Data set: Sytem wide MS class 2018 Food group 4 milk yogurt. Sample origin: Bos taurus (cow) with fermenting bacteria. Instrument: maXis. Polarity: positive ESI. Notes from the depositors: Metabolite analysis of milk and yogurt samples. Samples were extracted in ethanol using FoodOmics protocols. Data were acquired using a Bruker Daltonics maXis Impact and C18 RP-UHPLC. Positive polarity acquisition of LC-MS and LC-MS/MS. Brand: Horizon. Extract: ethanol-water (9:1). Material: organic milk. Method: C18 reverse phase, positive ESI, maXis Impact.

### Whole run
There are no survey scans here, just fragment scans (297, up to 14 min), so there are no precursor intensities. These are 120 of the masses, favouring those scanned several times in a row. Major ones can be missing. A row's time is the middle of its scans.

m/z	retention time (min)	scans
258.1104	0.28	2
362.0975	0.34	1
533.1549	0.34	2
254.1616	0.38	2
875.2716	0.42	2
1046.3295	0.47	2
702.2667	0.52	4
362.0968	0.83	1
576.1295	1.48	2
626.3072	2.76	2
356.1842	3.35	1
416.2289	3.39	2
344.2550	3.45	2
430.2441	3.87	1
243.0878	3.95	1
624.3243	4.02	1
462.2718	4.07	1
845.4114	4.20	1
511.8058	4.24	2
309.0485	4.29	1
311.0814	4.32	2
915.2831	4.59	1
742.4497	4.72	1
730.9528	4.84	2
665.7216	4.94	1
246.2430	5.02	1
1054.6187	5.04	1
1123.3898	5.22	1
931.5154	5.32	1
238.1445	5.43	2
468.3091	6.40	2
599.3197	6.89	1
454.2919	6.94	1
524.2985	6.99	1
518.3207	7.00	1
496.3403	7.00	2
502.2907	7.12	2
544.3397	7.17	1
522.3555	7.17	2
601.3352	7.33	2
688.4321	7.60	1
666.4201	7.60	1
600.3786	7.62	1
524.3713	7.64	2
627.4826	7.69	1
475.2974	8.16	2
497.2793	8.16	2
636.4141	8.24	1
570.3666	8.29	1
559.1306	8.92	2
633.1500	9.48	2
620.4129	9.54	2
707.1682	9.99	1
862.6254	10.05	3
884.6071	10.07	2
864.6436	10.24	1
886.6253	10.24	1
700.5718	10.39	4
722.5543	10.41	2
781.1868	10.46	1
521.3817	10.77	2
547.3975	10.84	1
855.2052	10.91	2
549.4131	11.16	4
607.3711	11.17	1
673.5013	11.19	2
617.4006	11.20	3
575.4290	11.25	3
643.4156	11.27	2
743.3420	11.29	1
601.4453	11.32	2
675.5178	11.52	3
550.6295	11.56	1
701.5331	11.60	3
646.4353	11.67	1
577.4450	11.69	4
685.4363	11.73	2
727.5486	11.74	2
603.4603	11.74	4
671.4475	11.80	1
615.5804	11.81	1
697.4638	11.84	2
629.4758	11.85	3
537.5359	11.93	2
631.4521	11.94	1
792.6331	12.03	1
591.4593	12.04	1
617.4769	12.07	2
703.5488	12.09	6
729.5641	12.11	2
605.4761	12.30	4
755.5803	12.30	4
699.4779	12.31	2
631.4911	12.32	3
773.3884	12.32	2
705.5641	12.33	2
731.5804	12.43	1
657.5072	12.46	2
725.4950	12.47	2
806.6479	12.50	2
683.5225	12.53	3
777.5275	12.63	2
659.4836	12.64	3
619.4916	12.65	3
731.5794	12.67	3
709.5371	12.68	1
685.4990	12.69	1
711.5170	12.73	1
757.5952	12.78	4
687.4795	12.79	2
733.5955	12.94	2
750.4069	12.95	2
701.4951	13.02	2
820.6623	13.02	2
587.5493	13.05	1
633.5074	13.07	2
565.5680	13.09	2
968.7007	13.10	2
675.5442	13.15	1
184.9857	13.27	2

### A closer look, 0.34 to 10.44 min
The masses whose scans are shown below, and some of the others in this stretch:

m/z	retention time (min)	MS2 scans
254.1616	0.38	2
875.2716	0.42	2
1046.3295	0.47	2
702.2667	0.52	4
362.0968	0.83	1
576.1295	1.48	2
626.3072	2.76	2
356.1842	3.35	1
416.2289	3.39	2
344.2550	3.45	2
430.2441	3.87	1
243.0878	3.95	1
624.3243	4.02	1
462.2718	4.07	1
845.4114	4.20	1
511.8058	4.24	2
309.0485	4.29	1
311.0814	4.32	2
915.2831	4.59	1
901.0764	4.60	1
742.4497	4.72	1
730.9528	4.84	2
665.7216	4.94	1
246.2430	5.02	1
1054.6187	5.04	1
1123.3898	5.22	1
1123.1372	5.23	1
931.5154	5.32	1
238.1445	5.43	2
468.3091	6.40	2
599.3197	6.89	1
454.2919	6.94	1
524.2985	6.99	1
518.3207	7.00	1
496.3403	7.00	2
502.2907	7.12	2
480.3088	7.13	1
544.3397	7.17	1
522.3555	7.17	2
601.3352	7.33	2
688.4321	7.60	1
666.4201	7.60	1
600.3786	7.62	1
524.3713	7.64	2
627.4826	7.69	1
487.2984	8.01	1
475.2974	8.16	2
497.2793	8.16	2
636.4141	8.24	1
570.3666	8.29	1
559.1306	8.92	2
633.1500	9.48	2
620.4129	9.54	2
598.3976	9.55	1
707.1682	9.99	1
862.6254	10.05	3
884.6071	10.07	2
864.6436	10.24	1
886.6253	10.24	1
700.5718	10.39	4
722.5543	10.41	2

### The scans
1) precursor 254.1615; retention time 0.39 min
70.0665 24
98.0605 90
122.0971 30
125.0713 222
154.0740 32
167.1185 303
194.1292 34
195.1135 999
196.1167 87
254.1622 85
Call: [M+H]+ of C11H19N5O2; a weak lead is Verpacamide A, NC(N)=NCCCC1NC(=O)C2CCCN2C1=O or something close to it. Confidence 0.68. Likely class: Carboxylic acids and derivatives.
Peak assignments: m/z 98.0605 C5H8NO+ (C6H12N4O lost); m/z 125.0713 C6H9N2O+ (C5H11N3O lost); m/z 167.1185 C9H15N2O+ (C2H5N3O lost); m/z 195.1135 C10H15N2O2+ (CH5N3 lost); m/z 254.1622 C11H20N5O2+ (precursor)

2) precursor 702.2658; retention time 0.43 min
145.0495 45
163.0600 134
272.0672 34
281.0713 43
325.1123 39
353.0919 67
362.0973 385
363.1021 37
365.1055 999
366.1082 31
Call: Ranked ion formulas (unconfirmed): C33H46NNaO12P+ 0.14.

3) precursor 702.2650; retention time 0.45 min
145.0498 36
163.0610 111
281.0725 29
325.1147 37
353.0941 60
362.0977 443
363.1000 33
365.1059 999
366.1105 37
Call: Unassigned.

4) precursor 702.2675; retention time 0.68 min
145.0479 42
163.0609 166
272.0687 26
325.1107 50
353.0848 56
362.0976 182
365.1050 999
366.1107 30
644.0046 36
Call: Low-mass fragments fit 163.0609 C6H11O5+. Ranked ion formulas (unconfirmed): C40H41NNaO9+ 0.31.

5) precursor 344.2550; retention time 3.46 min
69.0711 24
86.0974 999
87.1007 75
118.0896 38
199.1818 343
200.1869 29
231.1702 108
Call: Likely formula C17H33N3O4 ([M+H]+, ion C17H34N3O4+). Confidence 0.97.
Peak assignments: m/z 86.0974 C5H12N+; m/z 199.1818 C11H23N2O+ (C6H11NO3 lost); m/z 231.1702 C11H23N2O3+ (C6H11NO lost)
Possible structures for C17H33N3O4 [M+H]+ (probability): Ile-Ile-Val, CCC(C)C(N)C(=O)NC(C(=O)NC(C(=O)O)C(C)C)C(C)CC: 0.18; Leu-Ile-Val, CCC(C)C(NC(=O)C(N)CC(C)C)C(=O)NC(C(=O)O)C(C)C: 0.07; Ile-Leu-Val, CCC(C)C(N)C(=O)NC(CC(C)C)C(=O)NC(C(=O)O)C(C)C: 0.07; Leu-Leu-Val, CC(C)CC(N)C(=O)NC(CC(C)C)C(=O)NC(C(=O)O)C(C)C: 0.05; other: 0.63

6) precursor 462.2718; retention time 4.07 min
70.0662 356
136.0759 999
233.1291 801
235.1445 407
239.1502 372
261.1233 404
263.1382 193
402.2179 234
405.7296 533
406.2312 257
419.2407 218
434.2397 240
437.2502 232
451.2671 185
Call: Low-mass fragments fit 136.0759 C8H10NO+.

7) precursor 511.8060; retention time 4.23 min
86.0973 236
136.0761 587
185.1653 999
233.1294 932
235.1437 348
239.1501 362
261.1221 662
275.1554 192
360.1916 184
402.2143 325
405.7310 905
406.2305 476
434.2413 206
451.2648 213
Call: Low-mass fragments fit 136.0761 C8H10NO+.

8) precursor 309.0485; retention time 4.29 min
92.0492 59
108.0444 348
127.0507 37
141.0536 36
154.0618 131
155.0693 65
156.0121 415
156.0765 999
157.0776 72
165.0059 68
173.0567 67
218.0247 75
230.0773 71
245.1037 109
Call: Low-mass fragments fit 173.0567 C6H9N2O4+, 154.0618 C6H8N3O2+, 108.0444 C6H6NO+, 92.0492 C6H6N+.

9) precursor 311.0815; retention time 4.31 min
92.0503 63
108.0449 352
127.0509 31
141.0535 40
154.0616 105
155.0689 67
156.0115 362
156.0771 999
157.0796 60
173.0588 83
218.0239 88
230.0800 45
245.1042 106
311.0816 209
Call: Likely Sulfadimethoxine, COc1cc(NS(=O)(=O)c2ccc(N)cc2)nc(OC)n1 (C12H14N4O4S, [M+H]+). Confidence 0.79.
Peak assignments: m/z 92.0503 C6H6N+; m/z 108.0449 C6H6NO+; m/z 154.0616 C6H8N3O2+ (C6H7NO2S lost); m/z 156.0115 C6H6NO2S+ (C6H9N3O2 lost); m/z 156.0771 C6H10N3O2+ (C6H5NO2S lost); m/z 218.0239 C6H8N3O4S+ (C6H7N lost); m/z 245.1042 C12H13N4O2+ (H2O2S lost); m/z 311.0816 C12H15N4O4S+ (precursor)
Possible structures for C12H14N4O4S [M+H]+ (probability): Sulfadimethoxine, COc1cc(NS(=O)(=O)c2ccc(N)cc2)nc(OC)n1: 0.79; sulphamoprine, COc1cc(OC)nc(NS(=O)(=O)c2ccc(N)cc2)n1: 0.09; Sulfadoxine, COc1ncnc(NS(=O)(=O)c2ccc(N)cc2)c1OC: 0.05; other: 0.07

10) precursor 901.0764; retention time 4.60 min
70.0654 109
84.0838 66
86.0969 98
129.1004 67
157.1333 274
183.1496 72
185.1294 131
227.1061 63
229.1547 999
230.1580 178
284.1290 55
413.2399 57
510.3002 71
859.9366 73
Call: Low-mass fragments fit 86.0969 C5H12N+, 70.0654 C4H8N+.

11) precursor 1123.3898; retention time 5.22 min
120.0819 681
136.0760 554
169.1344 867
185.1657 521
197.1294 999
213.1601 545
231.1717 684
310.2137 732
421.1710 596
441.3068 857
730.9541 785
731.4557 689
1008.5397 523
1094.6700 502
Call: Low-mass fragments fit 169.1344 C9H17N2O+, 136.0760 C8H10NO+.

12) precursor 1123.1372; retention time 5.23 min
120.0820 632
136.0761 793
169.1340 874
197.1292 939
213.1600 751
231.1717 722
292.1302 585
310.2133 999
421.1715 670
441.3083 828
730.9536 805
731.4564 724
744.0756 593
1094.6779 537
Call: Low-mass fragments fit 169.1340 C9H17N2O+, 136.0761 C8H10NO+.

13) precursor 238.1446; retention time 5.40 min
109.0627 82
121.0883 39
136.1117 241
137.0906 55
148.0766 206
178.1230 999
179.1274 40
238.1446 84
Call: Likely formula C13H19NO3 ([M+H]+, ion C13H20NO3+). Confidence 0.85.
Peak assignments: m/z 136.1117 C9H14N+ (C4H6O3 lost); m/z 148.0766 C9H10NO+ (C4H10O2 lost); m/z 178.1230 C11H16NO+ (C2H4O2 lost); m/z 238.1446 C13H20NO3+ (precursor)

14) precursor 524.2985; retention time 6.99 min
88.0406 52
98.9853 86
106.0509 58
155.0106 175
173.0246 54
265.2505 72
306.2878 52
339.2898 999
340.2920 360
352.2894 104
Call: Ion formula C24H47NO9P+; adduct and structure open. Confidence 1.00. Likely class: Glycerophospholipids.
Peak assignments: m/z 88.0406 C3H6NO2+; m/z 98.9853 H4O4P+; m/z 106.0509 C3H8NO3+; m/z 155.0106 C3H8O5P+; m/z 339.2898 C21H39O3+ (C3H8NO6P lost)

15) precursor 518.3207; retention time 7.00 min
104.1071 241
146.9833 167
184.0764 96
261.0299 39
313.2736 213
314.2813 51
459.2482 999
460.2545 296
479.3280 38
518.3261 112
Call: Lipid LPC 16:0 (C24H50NO7P, [M+Na]+); chains and positions are not fixed. Confidence 0.96.
Peak assignments: m/z 104.1071 C5H14NO+; m/z 184.0764 C12H10NO+; m/z 313.2736 C19H37O3+; m/z 459.2482 C21H41NaO7P+ (C3H9N lost); m/z 518.3261 C24H50NNaO7P+ (precursor)

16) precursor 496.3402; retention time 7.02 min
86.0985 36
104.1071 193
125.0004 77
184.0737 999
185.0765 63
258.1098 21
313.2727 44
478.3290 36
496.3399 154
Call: Comes out with scan 15, and together they fit one molecule, C24H50NO7P, as [M+Na]+ there and [M+H]+ here. [M+H]+ of LPC 16:0, C24H50NO7P (rule-based lipid annotation).
Peak assignments: m/z 104.1071 C5H14NO+; m/z 125.0004 C2H6O4P+; m/z 184.0737 C5H15NO4P+; m/z 496.3399 C24H51NO7P+ (precursor)

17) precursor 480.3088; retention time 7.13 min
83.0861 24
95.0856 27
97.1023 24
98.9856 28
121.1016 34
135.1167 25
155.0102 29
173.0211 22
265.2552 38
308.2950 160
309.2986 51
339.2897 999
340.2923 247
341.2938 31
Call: [M+H]+ of LPE 18:1, C23H46NO7P (rule-based lipid annotation).
Peak assignments: m/z 308.2950 C20H38NO+ (C3H9O6P lost); m/z 339.2897 C21H39O3+ (C2H8NO4P lost)

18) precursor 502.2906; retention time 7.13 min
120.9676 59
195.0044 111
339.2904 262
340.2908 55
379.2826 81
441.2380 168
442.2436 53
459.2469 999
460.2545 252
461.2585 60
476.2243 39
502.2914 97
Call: Elutes with scan 17, and together they fit one molecule, C23H46NO7P, as [M+H]+ there and [M+Na]+ here. LPE 18:1, C23H46NO7P, [M+Na]+ (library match). Double-bond position and branching are not determined.
Peak assignments: m/z 195.0044 C3H9NaO6P+; m/z 339.2904 C21H39O3+ (C2H7NNaO4P lost); m/z 379.2826 C21H40NaO4+ (C2H6NO3P lost); m/z 441.2380 C21H39NaO6P+ (C2H7NO lost); m/z 502.2914 C23H46NNaO7P+ (precursor)

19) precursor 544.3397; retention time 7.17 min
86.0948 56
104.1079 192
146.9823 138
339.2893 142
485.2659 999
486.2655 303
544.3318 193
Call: Likely formula C26H52NO7P ([M+Na]+, ion C26H52NNaO7P+). Confidence 0.98. Likely class: Glycerophospholipids.
Peak assignments: m/z 104.1079 C5H14NO+; m/z 146.9823 C2H5NaO4P+; m/z 339.2893 C21H39O3+; m/z 485.2659 C23H43NaO7P+ (C3H9N lost)

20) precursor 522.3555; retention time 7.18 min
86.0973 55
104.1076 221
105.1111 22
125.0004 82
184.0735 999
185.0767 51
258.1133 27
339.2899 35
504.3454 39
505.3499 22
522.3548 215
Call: Fragments are those of a lysophosphatidylcholine. Mass fits LPC 18:1, C26H52NO7P, as [M+H]+.
Peak assignments: m/z 86.0973 C5H12N+; m/z 104.1076 C5H14NO+; m/z 125.0004 C2H6O4P+; m/z 184.0735 C5H15NO4P+; m/z 522.3548 C26H53NO7P+ (precursor)

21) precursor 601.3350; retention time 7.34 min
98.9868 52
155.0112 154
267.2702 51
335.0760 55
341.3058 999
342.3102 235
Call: Probably LPI 18:0, C27H53O12P, as [M+H]+. Confidence 0.78.
Peak assignments: m/z 155.0112 C3H8O5P+; m/z 341.3058 C21H41O3+

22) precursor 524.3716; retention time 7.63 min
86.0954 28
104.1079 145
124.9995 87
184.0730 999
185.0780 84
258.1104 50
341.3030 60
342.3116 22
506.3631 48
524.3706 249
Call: Lipid: LPC 18:0 (C26H54NO7P, [M+H]+). Branching and the place of the chain on the backbone are not determined.
Peak assignments: m/z 104.1079 C5H14NO+; m/z 124.9995 C2H6O4P+; m/z 184.0730 C5H15NO4P+; m/z 258.1104 C8H21NO6P+; m/z 506.3631 C26H53NO6P+ (H2O lost); m/z 524.3706 C26H55NO7P+ (precursor)

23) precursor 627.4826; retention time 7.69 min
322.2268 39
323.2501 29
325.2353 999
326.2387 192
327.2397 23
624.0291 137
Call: Ion formula C34H68NaO8+; adduct and structure open. Confidence 0.93.
Peak assignments: m/z 325.2353 C17H34NaO4+

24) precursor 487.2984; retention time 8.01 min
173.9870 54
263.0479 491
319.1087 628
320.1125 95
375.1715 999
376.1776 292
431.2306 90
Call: Ion formula C29H44O4P+; adduct and structure open.

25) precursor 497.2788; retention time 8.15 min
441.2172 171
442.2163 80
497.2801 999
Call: Likely formula C28H43O4P ([M+Na]+, ion C28H43NaO4P+). Confidence 0.84. Likely class: Organic phosphoric acids and derivatives. This ion alone may not settle the call.
Peak assignments: m/z 441.2172 C24H35NaO4P+ (C4H8 lost); m/z 497.2801 C28H43NaO4P+ (precursor)

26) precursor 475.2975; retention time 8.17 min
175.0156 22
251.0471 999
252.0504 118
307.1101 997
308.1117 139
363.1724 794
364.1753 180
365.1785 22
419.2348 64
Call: Comes out with scan 25, and together they fit one molecule, C28H43O4P, as [M+Na]+ there and [M+H]+ here. The ion is then C28H44O4P+.
Peak assignments: m/z 251.0471 C12H12O4P+; m/z 307.1101 C16H20O4P+ (C12H24 lost); m/z 363.1724 C20H28O4P+ (C8H16 lost); m/z 419.2348 C24H36O4P+ (C4H8 lost)

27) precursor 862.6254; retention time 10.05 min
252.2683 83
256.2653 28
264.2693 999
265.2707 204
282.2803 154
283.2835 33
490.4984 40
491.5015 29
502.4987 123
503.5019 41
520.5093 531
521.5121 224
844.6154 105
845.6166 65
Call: [M+H]+ of Hex2Cer 18:1;O2/16:0, C46H87NO13; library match, given at the level the spectrum supports. (dihexosylceramide).
Peak assignments: m/z 252.2683 C17H34N+; m/z 264.2693 C18H34N+; m/z 282.2803 C18H36NO+; m/z 490.4984 C33H64NO+; m/z 502.4987 C34H64NO+; m/z 520.5093 C34H66NO2+; m/z 844.6154 C46H86NO12+ (H2O lost)

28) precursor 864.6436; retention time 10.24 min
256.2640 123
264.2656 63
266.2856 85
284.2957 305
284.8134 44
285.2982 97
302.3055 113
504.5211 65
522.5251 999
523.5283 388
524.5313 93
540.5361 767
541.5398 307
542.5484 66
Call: Tentatively the lipid Hex2Cer 34:0;O2 (C46H89NO13, [M+H]+). Confidence 0.63.
Peak assignments: m/z 256.2640 C16H34NO+; m/z 266.2856 C18H36N+; m/z 284.2957 C18H38NO+; m/z 302.3055 C18H40NO2+; m/z 522.5251 C34H68NO2+; m/z 540.5361 C34H70NO3+

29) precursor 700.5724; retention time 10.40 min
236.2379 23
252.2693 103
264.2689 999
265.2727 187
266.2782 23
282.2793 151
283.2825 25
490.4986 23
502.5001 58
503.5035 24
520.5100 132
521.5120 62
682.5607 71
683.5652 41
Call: Level 3: HexCer 18:1;O2/16:0 | C40H77NO8 | [M+H]+.
Peak assignments: m/z 252.2693 C17H34N+; m/z 264.2689 C18H34N+; m/z 282.2793 C18H36NO+; m/z 502.5001 C34H64NO+ (C6H14O7 lost); m/z 520.5100 C34H66NO2+ (C6H12O6 lost)

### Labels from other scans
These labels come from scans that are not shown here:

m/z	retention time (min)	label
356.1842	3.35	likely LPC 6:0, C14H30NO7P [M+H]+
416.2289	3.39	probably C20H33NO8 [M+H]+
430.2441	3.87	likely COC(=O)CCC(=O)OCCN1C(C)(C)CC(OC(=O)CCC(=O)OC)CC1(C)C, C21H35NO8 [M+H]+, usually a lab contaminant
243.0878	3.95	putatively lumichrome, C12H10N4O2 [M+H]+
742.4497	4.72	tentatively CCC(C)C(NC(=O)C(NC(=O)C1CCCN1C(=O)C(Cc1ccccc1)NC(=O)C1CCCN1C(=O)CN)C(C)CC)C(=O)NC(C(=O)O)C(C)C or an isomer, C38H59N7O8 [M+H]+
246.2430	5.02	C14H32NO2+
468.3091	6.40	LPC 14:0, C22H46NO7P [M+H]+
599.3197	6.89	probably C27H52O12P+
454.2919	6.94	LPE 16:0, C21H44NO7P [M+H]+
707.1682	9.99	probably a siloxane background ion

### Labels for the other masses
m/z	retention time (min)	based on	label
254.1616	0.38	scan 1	tentatively Verpacamide A or an isomer, C11H19N5O2 [M+H]+
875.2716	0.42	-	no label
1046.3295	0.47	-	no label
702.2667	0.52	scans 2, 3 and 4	no label
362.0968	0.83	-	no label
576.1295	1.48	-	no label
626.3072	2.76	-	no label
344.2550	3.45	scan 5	probably C17H33N3O4 [M+H]+
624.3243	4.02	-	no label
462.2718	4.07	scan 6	no label
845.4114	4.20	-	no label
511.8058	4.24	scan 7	no label
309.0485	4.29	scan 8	no label
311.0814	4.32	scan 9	likely Sulfadimethoxine, C12H14N4O4S [M+H]+, often an added standard
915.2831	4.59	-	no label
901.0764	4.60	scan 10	no label
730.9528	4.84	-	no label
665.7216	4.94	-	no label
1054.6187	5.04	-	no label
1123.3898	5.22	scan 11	no label
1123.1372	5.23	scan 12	no label
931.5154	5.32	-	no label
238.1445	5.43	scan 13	probably C13H19NO3 [M+H]+
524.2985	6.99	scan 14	C24H47NO9P+
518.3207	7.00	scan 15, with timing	probably [M+Na]+ of the molecule that gives 496.3403 (LPC 16:0)
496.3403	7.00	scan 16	LPC 16:0, C24H50NO7P [M+H]+
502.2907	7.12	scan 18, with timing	probably [M+Na]+ of the molecule that gives 480.3088 (LPE 18:1)
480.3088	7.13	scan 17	LPE 18:1, C23H46NO7P [M+H]+
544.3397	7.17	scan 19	probably C26H52NO7P [M+Na]+
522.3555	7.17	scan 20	LPC 18:1, C26H52NO7P [M+H]+
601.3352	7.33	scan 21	likely LPI 18:0, C27H53O12P [M+H]+
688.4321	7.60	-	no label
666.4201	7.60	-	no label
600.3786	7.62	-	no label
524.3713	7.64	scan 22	LPC 18:0, C26H54NO7P [M+H]+
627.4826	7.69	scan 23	C34H68NaO8+
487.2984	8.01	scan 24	probably C29H44O4P+
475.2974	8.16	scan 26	probably C28H43O4P [M+H]+
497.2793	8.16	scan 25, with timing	probably [M+Na]+ of the molecule that gives 475.2974 (C28H43O4P)
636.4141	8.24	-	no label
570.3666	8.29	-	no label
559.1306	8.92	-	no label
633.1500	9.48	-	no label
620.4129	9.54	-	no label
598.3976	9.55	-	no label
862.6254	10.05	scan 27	putatively Hex2Cer 18:1;O2/16:0, C46H87NO13 [M+H]+
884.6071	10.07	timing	probably [M+Na]+ of the molecule that gives 862.6254 (putatively Hex2Cer 18:1;O2/16:0)
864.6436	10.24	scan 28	tentatively Hex2Cer 34:0;O2, C46H89NO13 [M+H]+
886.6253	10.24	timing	probably [M+Na]+ of the molecule that gives 864.6436 (tentatively Hex2Cer 34:0;O2)
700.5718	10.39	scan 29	HexCer 18:1;O2/16:0, C40H77NO8 [M+H]+
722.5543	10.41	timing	probably [M+Na]+ of the molecule that gives 700.5718 (HexCer 18:1;O2/16:0)

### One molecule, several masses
- At 7.00 min, 2 masses probably come from one molecule, LPC 16:0 (C24H50NO7P): 496.3403 [M+H]+ and 518.3207 [M+Na]+.
- At 7.13 min, 2 masses probably come from one molecule, LPE 18:1 (C23H46NO7P): 480.3088 [M+H]+ and 502.2907 [M+Na]+.
- At 8.16 min, 2 masses probably come from one molecule, C28H43O4P: 475.2974 [M+H]+ and 497.2793 [M+Na]+.
- At 10.05 min, 2 masses probably come from one molecule, putatively Hex2Cer 18:1;O2/16:0 (C46H87NO13): 862.6254 [M+H]+ and 884.6071 [M+Na]+.
- At 10.24 min, 2 masses probably come from one molecule, tentatively Hex2Cer 34:0;O2 (C46H89NO13): 864.6436 [M+H]+ and 886.6253 [M+Na]+.
- At 10.39 min, 2 masses probably come from one molecule, HexCer 18:1;O2/16:0 (C40H77NO8): 700.5718 [M+H]+ and 722.5543 [M+Na]+.